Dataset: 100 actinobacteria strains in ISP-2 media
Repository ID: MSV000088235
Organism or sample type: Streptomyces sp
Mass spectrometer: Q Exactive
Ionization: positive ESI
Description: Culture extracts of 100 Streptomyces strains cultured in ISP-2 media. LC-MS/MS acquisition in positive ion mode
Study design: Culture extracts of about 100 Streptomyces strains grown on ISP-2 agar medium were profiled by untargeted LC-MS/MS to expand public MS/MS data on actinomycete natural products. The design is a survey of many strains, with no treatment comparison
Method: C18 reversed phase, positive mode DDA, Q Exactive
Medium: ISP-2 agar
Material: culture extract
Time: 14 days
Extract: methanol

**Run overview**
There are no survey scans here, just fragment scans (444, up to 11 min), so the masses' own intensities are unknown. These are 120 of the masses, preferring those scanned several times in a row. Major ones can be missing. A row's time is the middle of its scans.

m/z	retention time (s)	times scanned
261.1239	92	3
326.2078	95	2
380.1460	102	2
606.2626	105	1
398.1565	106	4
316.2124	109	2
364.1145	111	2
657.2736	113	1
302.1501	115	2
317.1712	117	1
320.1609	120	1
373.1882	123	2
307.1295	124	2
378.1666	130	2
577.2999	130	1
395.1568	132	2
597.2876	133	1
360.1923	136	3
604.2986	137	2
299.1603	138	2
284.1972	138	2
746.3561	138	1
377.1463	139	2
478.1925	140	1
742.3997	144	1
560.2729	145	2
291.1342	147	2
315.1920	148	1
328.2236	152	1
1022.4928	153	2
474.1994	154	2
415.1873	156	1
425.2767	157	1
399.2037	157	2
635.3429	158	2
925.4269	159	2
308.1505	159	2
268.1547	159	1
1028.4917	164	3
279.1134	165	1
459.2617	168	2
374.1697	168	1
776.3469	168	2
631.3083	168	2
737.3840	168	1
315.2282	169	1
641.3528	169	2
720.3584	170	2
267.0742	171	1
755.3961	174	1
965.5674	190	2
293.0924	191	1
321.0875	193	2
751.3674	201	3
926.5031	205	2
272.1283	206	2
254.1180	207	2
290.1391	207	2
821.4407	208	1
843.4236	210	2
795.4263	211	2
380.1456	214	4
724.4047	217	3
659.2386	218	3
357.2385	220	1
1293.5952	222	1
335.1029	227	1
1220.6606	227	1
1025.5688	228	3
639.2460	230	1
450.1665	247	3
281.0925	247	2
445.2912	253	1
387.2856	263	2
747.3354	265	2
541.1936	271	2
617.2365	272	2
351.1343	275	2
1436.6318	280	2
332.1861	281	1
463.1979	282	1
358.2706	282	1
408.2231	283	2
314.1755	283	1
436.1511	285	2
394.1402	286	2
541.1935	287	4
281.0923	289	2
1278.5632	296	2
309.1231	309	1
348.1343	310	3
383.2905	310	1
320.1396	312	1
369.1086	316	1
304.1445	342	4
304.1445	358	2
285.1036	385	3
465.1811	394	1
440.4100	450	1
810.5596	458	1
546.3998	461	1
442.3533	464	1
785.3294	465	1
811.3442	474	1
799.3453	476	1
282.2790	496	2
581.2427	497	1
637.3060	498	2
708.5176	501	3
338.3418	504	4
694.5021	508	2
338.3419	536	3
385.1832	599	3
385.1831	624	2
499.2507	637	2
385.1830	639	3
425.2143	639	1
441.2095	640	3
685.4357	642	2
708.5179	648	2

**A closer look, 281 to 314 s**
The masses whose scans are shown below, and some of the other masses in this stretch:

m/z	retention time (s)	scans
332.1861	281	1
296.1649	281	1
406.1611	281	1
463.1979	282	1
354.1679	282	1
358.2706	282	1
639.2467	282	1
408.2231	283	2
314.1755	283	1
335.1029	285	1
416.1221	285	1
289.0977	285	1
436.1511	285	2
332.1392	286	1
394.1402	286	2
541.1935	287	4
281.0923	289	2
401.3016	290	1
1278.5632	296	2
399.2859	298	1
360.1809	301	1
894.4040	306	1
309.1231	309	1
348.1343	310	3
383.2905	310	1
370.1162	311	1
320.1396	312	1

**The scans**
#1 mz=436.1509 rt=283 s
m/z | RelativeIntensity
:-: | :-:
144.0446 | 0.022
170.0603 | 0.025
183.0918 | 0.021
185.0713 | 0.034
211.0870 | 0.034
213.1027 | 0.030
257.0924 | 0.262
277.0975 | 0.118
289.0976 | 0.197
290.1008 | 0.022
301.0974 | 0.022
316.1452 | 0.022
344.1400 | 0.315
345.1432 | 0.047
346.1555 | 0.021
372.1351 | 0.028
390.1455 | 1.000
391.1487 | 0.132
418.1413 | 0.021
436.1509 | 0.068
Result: Ion C23H22N3O6+, likely [M+H]+ of C23H21N3O6; structure open. Confidence 0.99.
Fragment ions:
  m/z 257.0924 C14H13N2O3+
  m/z 277.0975 C17H13N2O2+
  m/z 289.0976 C18H13N2O2+
  m/z 344.1400 C21H18N3O2+ (C2H4O4 lost)
  m/z 390.1455 C22H20N3O4+ (CH2O2 lost)
  m/z 436.1509 precursor

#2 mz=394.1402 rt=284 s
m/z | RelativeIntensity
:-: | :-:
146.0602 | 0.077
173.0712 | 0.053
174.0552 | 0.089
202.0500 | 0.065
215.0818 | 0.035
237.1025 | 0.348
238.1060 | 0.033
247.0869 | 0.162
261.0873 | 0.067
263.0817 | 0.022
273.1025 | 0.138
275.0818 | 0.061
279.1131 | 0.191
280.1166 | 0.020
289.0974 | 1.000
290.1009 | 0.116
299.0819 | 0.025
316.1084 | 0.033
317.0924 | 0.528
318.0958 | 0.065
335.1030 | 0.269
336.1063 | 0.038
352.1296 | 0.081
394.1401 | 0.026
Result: Ion C21H20N3O5+, likely [M+H]+ of C21H19N3O5; structure open. Confidence 0.85. Likely class: Carboxylic acids and derivatives.
Fragment ions:
  m/z 146.0602 C9H8NO+
  m/z 173.0712 C10H9N2O+
  m/z 174.0552 C10H8NO2+
  m/z 202.0500 C11H8NO3+
  m/z 237.1025 C15H13N2O+
  m/z 247.0869 C16H11N2O+
  m/z 261.0873 C13H13N2O4+
  m/z 273.1025 C18H13N2O+
  m/z 275.0818 C17H11N2O2+
  m/z 279.1131 C17H15N2O2+
  m/z 289.0974 C18H13N2O2+
  m/z 317.0924 C19H13N2O3+ (C2H7NO2 lost)
  m/z 335.1030 C19H15N2O4+ (C2H5NO lost)
  m/z 352.1296 C19H18N3O4+ (C2H2O lost)
  m/z 394.1401 precursor

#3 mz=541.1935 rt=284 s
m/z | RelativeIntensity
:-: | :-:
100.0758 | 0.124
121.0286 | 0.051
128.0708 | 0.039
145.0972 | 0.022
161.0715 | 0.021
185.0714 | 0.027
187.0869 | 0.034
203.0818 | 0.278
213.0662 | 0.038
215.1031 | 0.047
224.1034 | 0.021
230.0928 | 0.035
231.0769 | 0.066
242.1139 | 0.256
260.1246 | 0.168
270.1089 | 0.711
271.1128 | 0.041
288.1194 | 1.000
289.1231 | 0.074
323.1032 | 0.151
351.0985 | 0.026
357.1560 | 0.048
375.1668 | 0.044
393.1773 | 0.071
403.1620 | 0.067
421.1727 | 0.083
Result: Small ions: 100.0758 C5H10NO+. Formula candidates: C26H29N4O9+, score 0.16.

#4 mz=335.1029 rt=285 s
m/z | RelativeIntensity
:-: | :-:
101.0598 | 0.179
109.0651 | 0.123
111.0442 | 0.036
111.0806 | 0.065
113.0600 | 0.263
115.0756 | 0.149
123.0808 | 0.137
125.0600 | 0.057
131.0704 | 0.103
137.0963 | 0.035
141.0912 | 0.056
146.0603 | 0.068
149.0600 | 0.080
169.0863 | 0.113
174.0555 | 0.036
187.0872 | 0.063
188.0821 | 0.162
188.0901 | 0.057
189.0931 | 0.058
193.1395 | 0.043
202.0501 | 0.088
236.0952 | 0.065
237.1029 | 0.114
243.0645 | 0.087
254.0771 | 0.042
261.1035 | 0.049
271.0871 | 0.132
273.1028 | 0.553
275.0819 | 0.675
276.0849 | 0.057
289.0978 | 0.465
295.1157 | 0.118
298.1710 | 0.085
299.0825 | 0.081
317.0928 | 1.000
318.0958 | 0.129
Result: Composition C19H15N2O4+; not identified further. Confidence 0.98.
Fragment ions:
  m/z 109.0651 C7H9O+
  m/z 125.0600 C7H9O2+
  m/z 146.0603 C9H8NO+
  m/z 149.0600 C9H9O2+
  m/z 187.0872 C11H11N2O+
  m/z 202.0501 C11H8NO3+
  m/z 237.1029 C15H13N2O+ (C4H2O3 lost)
  m/z 243.0645 C14H11O4+ (C5H4N2 lost)
  m/z 261.1035 C17H13N2O+ (C2H2O3 lost)
  m/z 271.0871 C18H11N2O+ (CH2O2 + H2O lost)
  m/z 273.1028 C18H13N2O+ (CH2O3 lost)
  m/z 275.0819 C17H11N2O2+ (C2H4O2 lost)
  m/z 289.0978 C18H13N2O2+ (CH2O2 lost)
  m/z 299.0825 C19H11N2O2+ (2 H2O lost)
  m/z 317.0928 C19H13N2O3+ (H2O lost)

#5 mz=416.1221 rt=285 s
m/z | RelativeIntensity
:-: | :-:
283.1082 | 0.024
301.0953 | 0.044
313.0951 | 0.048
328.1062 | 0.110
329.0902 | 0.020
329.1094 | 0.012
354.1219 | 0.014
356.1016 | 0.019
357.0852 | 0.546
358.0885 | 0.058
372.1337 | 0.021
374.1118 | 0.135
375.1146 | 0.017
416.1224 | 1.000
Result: Comes out with scan 2, and together they fit one molecule, C21H19N3O5, as [M+H]+ there and [M+Na]+ here. That would make the ion C21H19N3NaO5+.
Fragment ions:
  m/z 301.0953 C17H14N2NaO2+
  m/z 313.0951 C18H14N2NaO2+
  m/z 328.1062 C18H15N3NaO2+ (C3H4O3 lost)
  m/z 374.1118 C19H17N3NaO4+ (C2H2O lost)
  m/z 416.1224 precursor

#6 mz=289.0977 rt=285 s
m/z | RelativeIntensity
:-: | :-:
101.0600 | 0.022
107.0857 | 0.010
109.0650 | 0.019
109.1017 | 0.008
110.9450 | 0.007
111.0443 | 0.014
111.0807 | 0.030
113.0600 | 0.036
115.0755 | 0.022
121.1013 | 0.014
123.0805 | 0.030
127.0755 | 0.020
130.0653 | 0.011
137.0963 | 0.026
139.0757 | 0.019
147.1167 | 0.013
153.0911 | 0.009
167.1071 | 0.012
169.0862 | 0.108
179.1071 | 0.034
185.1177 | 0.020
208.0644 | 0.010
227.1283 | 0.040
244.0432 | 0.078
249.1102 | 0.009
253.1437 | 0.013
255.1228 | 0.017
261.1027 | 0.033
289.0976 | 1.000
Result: Losses from the precursor: CO to 261.1027. Small ions: 147.1167 C11H15+, 137.0963 C9H13O+, 130.0653 C9H8N+, 123.0805 C8H11O+, 121.1013 C9H13+, 111.0807 C7H11O+, 111.0443 C6H7O2+, 109.1017 C8H13+, 109.0650 C7H9O+, 107.0857 C8H11+.

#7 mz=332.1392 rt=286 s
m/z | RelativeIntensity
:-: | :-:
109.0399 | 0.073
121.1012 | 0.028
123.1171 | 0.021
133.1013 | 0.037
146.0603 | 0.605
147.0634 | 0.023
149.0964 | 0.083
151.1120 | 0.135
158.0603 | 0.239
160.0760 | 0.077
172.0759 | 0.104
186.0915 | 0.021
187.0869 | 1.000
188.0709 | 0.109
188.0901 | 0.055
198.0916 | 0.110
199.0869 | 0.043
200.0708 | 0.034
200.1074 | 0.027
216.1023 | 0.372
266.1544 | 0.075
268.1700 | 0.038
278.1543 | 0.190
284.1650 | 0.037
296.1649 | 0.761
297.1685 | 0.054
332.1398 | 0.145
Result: Small ions: 151.1120 C10H15O+, 149.0964 C10H13O+, 109.0399 C5H5N2O+.

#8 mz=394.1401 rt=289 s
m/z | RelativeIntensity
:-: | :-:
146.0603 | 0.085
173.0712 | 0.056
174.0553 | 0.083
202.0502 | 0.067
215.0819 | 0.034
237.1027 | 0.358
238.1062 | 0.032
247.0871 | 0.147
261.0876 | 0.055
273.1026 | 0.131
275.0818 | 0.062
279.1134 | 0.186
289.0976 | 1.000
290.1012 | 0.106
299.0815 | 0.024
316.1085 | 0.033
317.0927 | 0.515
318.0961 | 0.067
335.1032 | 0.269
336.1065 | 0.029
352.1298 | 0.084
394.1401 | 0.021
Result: Ion C21H20N3O5+, likely [M+H]+ of C21H19N3O5; structure open. Confidence 0.85.
Fragment ions:
  m/z 146.0603 C9H8NO+
  m/z 173.0712 C10H9N2O+
  m/z 174.0553 C10H8NO2+
  m/z 202.0502 C11H8NO3+
  m/z 237.1027 C15H13N2O+
  m/z 247.0871 C16H11N2O+
  m/z 261.0876 C13H13N2O4+
  m/z 273.1026 C18H13N2O+
  m/z 275.0818 C17H11N2O2+
  m/z 279.1134 C17H15N2O2+
  m/z 289.0976 C18H13N2O2+
  m/z 317.0927 C19H13N2O3+ (C2H7NO2 lost)
  m/z 335.1032 C19H15N2O4+ (C2H5NO lost)
  m/z 352.1298 C19H18N3O4+ (C2H2O lost)
  m/z 394.1401 precursor

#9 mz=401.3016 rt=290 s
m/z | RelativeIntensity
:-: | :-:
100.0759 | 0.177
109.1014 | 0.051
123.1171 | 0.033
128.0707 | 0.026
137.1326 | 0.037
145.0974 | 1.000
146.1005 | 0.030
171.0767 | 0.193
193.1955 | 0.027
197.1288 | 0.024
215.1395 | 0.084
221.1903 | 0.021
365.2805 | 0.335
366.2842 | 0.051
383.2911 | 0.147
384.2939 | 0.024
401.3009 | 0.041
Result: Best formula C21H40N2O5 as [M+H]+; not identified further.
Fragment ions:
  m/z 100.0759 C5H10NO+
  m/z 109.1014 C8H13+
  m/z 145.0974 C6H13N2O2+
  m/z 171.0767 C7H11N2O3+
  m/z 215.1395 C10H19N2O3+
  m/z 365.2805 C21H37N2O3+ (2 H2O lost)
  m/z 383.2911 C21H39N2O4+ (H2O lost)
  m/z 401.3009 precursor

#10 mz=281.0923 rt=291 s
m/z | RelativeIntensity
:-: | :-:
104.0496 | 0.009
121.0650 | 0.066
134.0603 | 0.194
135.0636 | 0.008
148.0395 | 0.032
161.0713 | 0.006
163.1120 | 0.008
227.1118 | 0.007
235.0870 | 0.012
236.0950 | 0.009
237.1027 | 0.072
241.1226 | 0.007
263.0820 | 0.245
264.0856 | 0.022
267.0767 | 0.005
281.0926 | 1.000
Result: Ion C16H13N2O3+, likely [M+H]+ of C16H12N2O3; structure open. Confidence 0.99.
Fragment ions:
  m/z 121.0650 C8H9O+
  m/z 134.0603 C8H8NO+
  m/z 148.0395 C8H6NO2+
  m/z 235.0870 C15H11N2O+ (CH2O2 lost)
  m/z 237.1027 C15H13N2O+ (CO2 lost)
  m/z 263.0820 C16H11N2O2+ (H2O lost)
  m/z 281.0926 precursor

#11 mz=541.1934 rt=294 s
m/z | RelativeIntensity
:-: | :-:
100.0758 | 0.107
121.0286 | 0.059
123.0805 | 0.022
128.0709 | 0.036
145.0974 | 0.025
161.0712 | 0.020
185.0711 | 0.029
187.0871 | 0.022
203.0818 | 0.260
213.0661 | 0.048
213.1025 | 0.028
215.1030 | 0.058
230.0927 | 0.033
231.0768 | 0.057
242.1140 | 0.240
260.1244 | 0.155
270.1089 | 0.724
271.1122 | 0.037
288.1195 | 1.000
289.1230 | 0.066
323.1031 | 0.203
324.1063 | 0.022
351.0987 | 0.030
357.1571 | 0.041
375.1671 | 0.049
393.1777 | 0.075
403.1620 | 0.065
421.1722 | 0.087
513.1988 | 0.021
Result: Small ions: 100.0758 C5H10NO+. Formula candidates: C26H29N4O9+, score 0.25.

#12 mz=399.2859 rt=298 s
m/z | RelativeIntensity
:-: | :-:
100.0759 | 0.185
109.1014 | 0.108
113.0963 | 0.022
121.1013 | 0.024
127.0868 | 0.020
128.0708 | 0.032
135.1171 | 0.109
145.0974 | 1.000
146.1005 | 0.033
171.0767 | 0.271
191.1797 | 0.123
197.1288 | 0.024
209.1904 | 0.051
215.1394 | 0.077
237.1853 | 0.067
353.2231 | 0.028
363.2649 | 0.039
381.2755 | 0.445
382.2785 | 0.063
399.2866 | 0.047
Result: Ion C21H39N2O5+, likely [M+H]+ of C21H38N2O5; structure open. Confidence 0.77.
Fragment ions:
  m/z 100.0759 C5H10NO+
  m/z 109.1014 C8H13+
  m/z 135.1171 C10H15+
  m/z 145.0974 C6H13N2O2+
  m/z 171.0767 C7H11N2O3+
  m/z 191.1797 C14H23+
  m/z 209.1904 C14H25O+
  m/z 215.1394 C10H19N2O3+
  m/z 237.1853 C15H25O2+
  m/z 381.2755 C21H37N2O4+ (H2O lost)
  m/z 399.2866 precursor

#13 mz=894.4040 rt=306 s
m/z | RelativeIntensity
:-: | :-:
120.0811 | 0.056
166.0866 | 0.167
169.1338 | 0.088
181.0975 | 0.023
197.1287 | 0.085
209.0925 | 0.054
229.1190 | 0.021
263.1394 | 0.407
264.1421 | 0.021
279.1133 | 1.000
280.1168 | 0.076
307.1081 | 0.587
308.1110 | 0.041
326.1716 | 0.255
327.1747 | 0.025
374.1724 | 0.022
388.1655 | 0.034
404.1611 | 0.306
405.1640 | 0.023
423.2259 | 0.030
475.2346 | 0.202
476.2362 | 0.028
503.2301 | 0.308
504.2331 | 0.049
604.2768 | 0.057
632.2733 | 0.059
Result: Small ions: 169.1338 C9H17N2O+, 120.0811 C8H10N+.

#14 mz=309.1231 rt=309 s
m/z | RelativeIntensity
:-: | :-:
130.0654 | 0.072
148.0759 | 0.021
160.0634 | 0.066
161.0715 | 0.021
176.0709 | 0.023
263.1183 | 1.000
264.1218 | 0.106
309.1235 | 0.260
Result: Ion C18H17N2O3+, likely [M+H]+ of C18H16N2O3; structure open. Confidence 0.91. Likely class: Carboxylic acids and derivatives.
Fragment ions:
  m/z 130.0654 C9H8N+
  m/z 263.1183 C17H15N2O+ (CH2O2 lost)
  m/z 309.1235 precursor
Possible structures for C18H16N2O3 [M+H]+ (probability):
  O=C(O)C(Cc1ccccc1)N=Cc1c(O)[nH]c2ccccc12 (in silico): 0.15
  other: 0.85

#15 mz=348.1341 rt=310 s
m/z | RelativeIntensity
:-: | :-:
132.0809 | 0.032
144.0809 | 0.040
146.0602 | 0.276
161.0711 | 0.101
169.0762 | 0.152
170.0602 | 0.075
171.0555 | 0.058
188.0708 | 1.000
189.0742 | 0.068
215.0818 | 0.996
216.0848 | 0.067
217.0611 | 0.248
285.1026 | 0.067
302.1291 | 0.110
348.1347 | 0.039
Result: Ion C20H18N3O3+, likely [M+H]+ of C20H17N3O3; structure open. Confidence 0.98.
Fragment ions:
  m/z 146.0602 C9H8NO+
  m/z 161.0711 C9H9N2O+
  m/z 169.0762 C11H9N2+
  m/z 170.0602 C11H8NO+
  m/z 171.0555 C10H7N2O+
  m/z 188.0708 C11H10NO2+
  m/z 215.0818 C12H11N2O2+
  m/z 217.0611 C11H9N2O3+
  m/z 285.1026 C19H13N2O+ (CH5NO2 lost)
  m/z 302.1291 C19H16N3O+ (CH2O2 lost)
  m/z 348.1347 precursor

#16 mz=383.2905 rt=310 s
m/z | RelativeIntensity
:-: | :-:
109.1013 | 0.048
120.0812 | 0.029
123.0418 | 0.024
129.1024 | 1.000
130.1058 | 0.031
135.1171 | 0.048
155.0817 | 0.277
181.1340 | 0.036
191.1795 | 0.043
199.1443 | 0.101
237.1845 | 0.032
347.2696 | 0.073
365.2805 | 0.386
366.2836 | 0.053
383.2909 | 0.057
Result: Ion C21H39N2O4+, likely [M+H]+ of C21H38N2O4; structure open. Confidence 0.88. Likely class: Carboxylic acids and derivatives.
Fragment ions:
  m/z 109.1013 C8H13+
  m/z 129.1024 C6H13N2O+
  m/z 135.1171 C10H15+
  m/z 155.0817 C7H11N2O2+
  m/z 191.1795 C14H23+
  m/z 199.1443 C10H19N2O2+
  m/z 347.2696 C21H35N2O2+ (2 H2O lost)
  m/z 365.2805 C21H37N2O3+ (H2O lost)
  m/z 383.2909 precursor

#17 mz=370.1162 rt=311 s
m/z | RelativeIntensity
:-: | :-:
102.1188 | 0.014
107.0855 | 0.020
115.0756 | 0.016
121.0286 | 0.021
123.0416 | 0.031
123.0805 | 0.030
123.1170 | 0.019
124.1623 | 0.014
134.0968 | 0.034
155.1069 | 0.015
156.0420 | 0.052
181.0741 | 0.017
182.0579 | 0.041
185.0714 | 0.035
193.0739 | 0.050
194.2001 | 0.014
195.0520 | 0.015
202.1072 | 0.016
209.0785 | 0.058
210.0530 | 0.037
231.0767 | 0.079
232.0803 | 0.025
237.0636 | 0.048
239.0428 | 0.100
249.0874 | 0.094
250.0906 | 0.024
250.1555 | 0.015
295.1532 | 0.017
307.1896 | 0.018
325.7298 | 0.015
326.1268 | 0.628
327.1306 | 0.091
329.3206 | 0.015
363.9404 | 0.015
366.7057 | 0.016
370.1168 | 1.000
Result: Comes out with scan 15, and together they fit one molecule, C20H17N3O3, as [M+H]+ there and [M+Na]+ here. The ion is then C20H17N3NaO3+.
Fragment ions:
  m/z 123.0416 C5H8NaO2+
  m/z 123.0805 C8H11O+
  m/z 134.0968 C9H12N+
  m/z 156.0420 C8H7NNaO+
  m/z 182.0579 C10H9NNaO+
  m/z 185.0714 C11H9N2O+
  m/z 193.0739 C11H10N2Na+
  m/z 210.0530 C11H9NNaO2+
  m/z 231.0767 C12H11N2O3+
  m/z 237.0636 C12H10N2NaO2+
  m/z 239.0428 C11H8N2NaO3+
  m/z 326.1268 C19H17N3NaO+ (CO2 lost)
  m/z 370.1168 precursor

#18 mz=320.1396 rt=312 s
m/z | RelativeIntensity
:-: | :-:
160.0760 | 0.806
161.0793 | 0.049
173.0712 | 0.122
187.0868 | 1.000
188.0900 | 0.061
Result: Best ion formula, uncertain: C19H18N3O2+. Confidence 0.53.
Fragment ions:
  m/z 160.0760 C10H10NO+
  m/z 173.0712 C10H9N2O+
  m/z 187.0868 C11H11N2O+
Possible structures for C19H17N3O2 [M+H]+ (probability):
  CN1c2ccccc2C(=O)N2CCc3c([nH]c4ccc(O)cc34)C21: 0.42
  other: 0.58

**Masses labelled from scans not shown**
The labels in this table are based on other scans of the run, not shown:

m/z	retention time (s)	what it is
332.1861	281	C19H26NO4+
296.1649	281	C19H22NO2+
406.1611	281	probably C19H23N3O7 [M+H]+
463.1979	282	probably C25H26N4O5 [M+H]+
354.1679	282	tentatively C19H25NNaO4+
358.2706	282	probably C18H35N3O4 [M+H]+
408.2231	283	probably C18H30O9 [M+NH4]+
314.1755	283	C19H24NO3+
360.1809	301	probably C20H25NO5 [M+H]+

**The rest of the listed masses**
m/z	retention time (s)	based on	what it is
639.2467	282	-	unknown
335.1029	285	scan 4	C19H15N2O4+
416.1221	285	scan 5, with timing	probably [M+Na]+ of the molecule that gives 394.1402 (C21H19N3O5)
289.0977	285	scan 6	unknown
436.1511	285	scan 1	probably C23H21N3O6 [M+H]+
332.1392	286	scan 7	unknown
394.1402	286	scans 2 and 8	probably C21H19N3O5 [M+H]+
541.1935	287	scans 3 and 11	unknown
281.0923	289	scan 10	probably C16H12N2O3 [M+H]+
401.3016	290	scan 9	probably C21H40N2O5 [M+H]+
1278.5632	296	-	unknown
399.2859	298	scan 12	probably C21H38N2O5 [M+H]+
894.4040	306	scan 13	unknown
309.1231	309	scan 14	probably C18H16N2O3 [M+H]+
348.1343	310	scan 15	probably C20H17N3O3 [M+H]+
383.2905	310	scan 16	probably C21H38N2O4 [M+H]+
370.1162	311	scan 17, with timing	probably [M+Na]+ of the molecule that gives 348.1343 (C20H17N3O3)
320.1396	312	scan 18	tentatively C19H18N3O2+

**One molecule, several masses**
- At 286 s, 2 masses probably come from one molecule, C21H19N3O5: 394.1402 [M+H]+ and 416.1221 [M+Na]+.
- At 310 s, 2 masses probably come from one molecule, C20H17N3O3: 348.1343 [M+H]+ and 370.1162 [M+Na]+.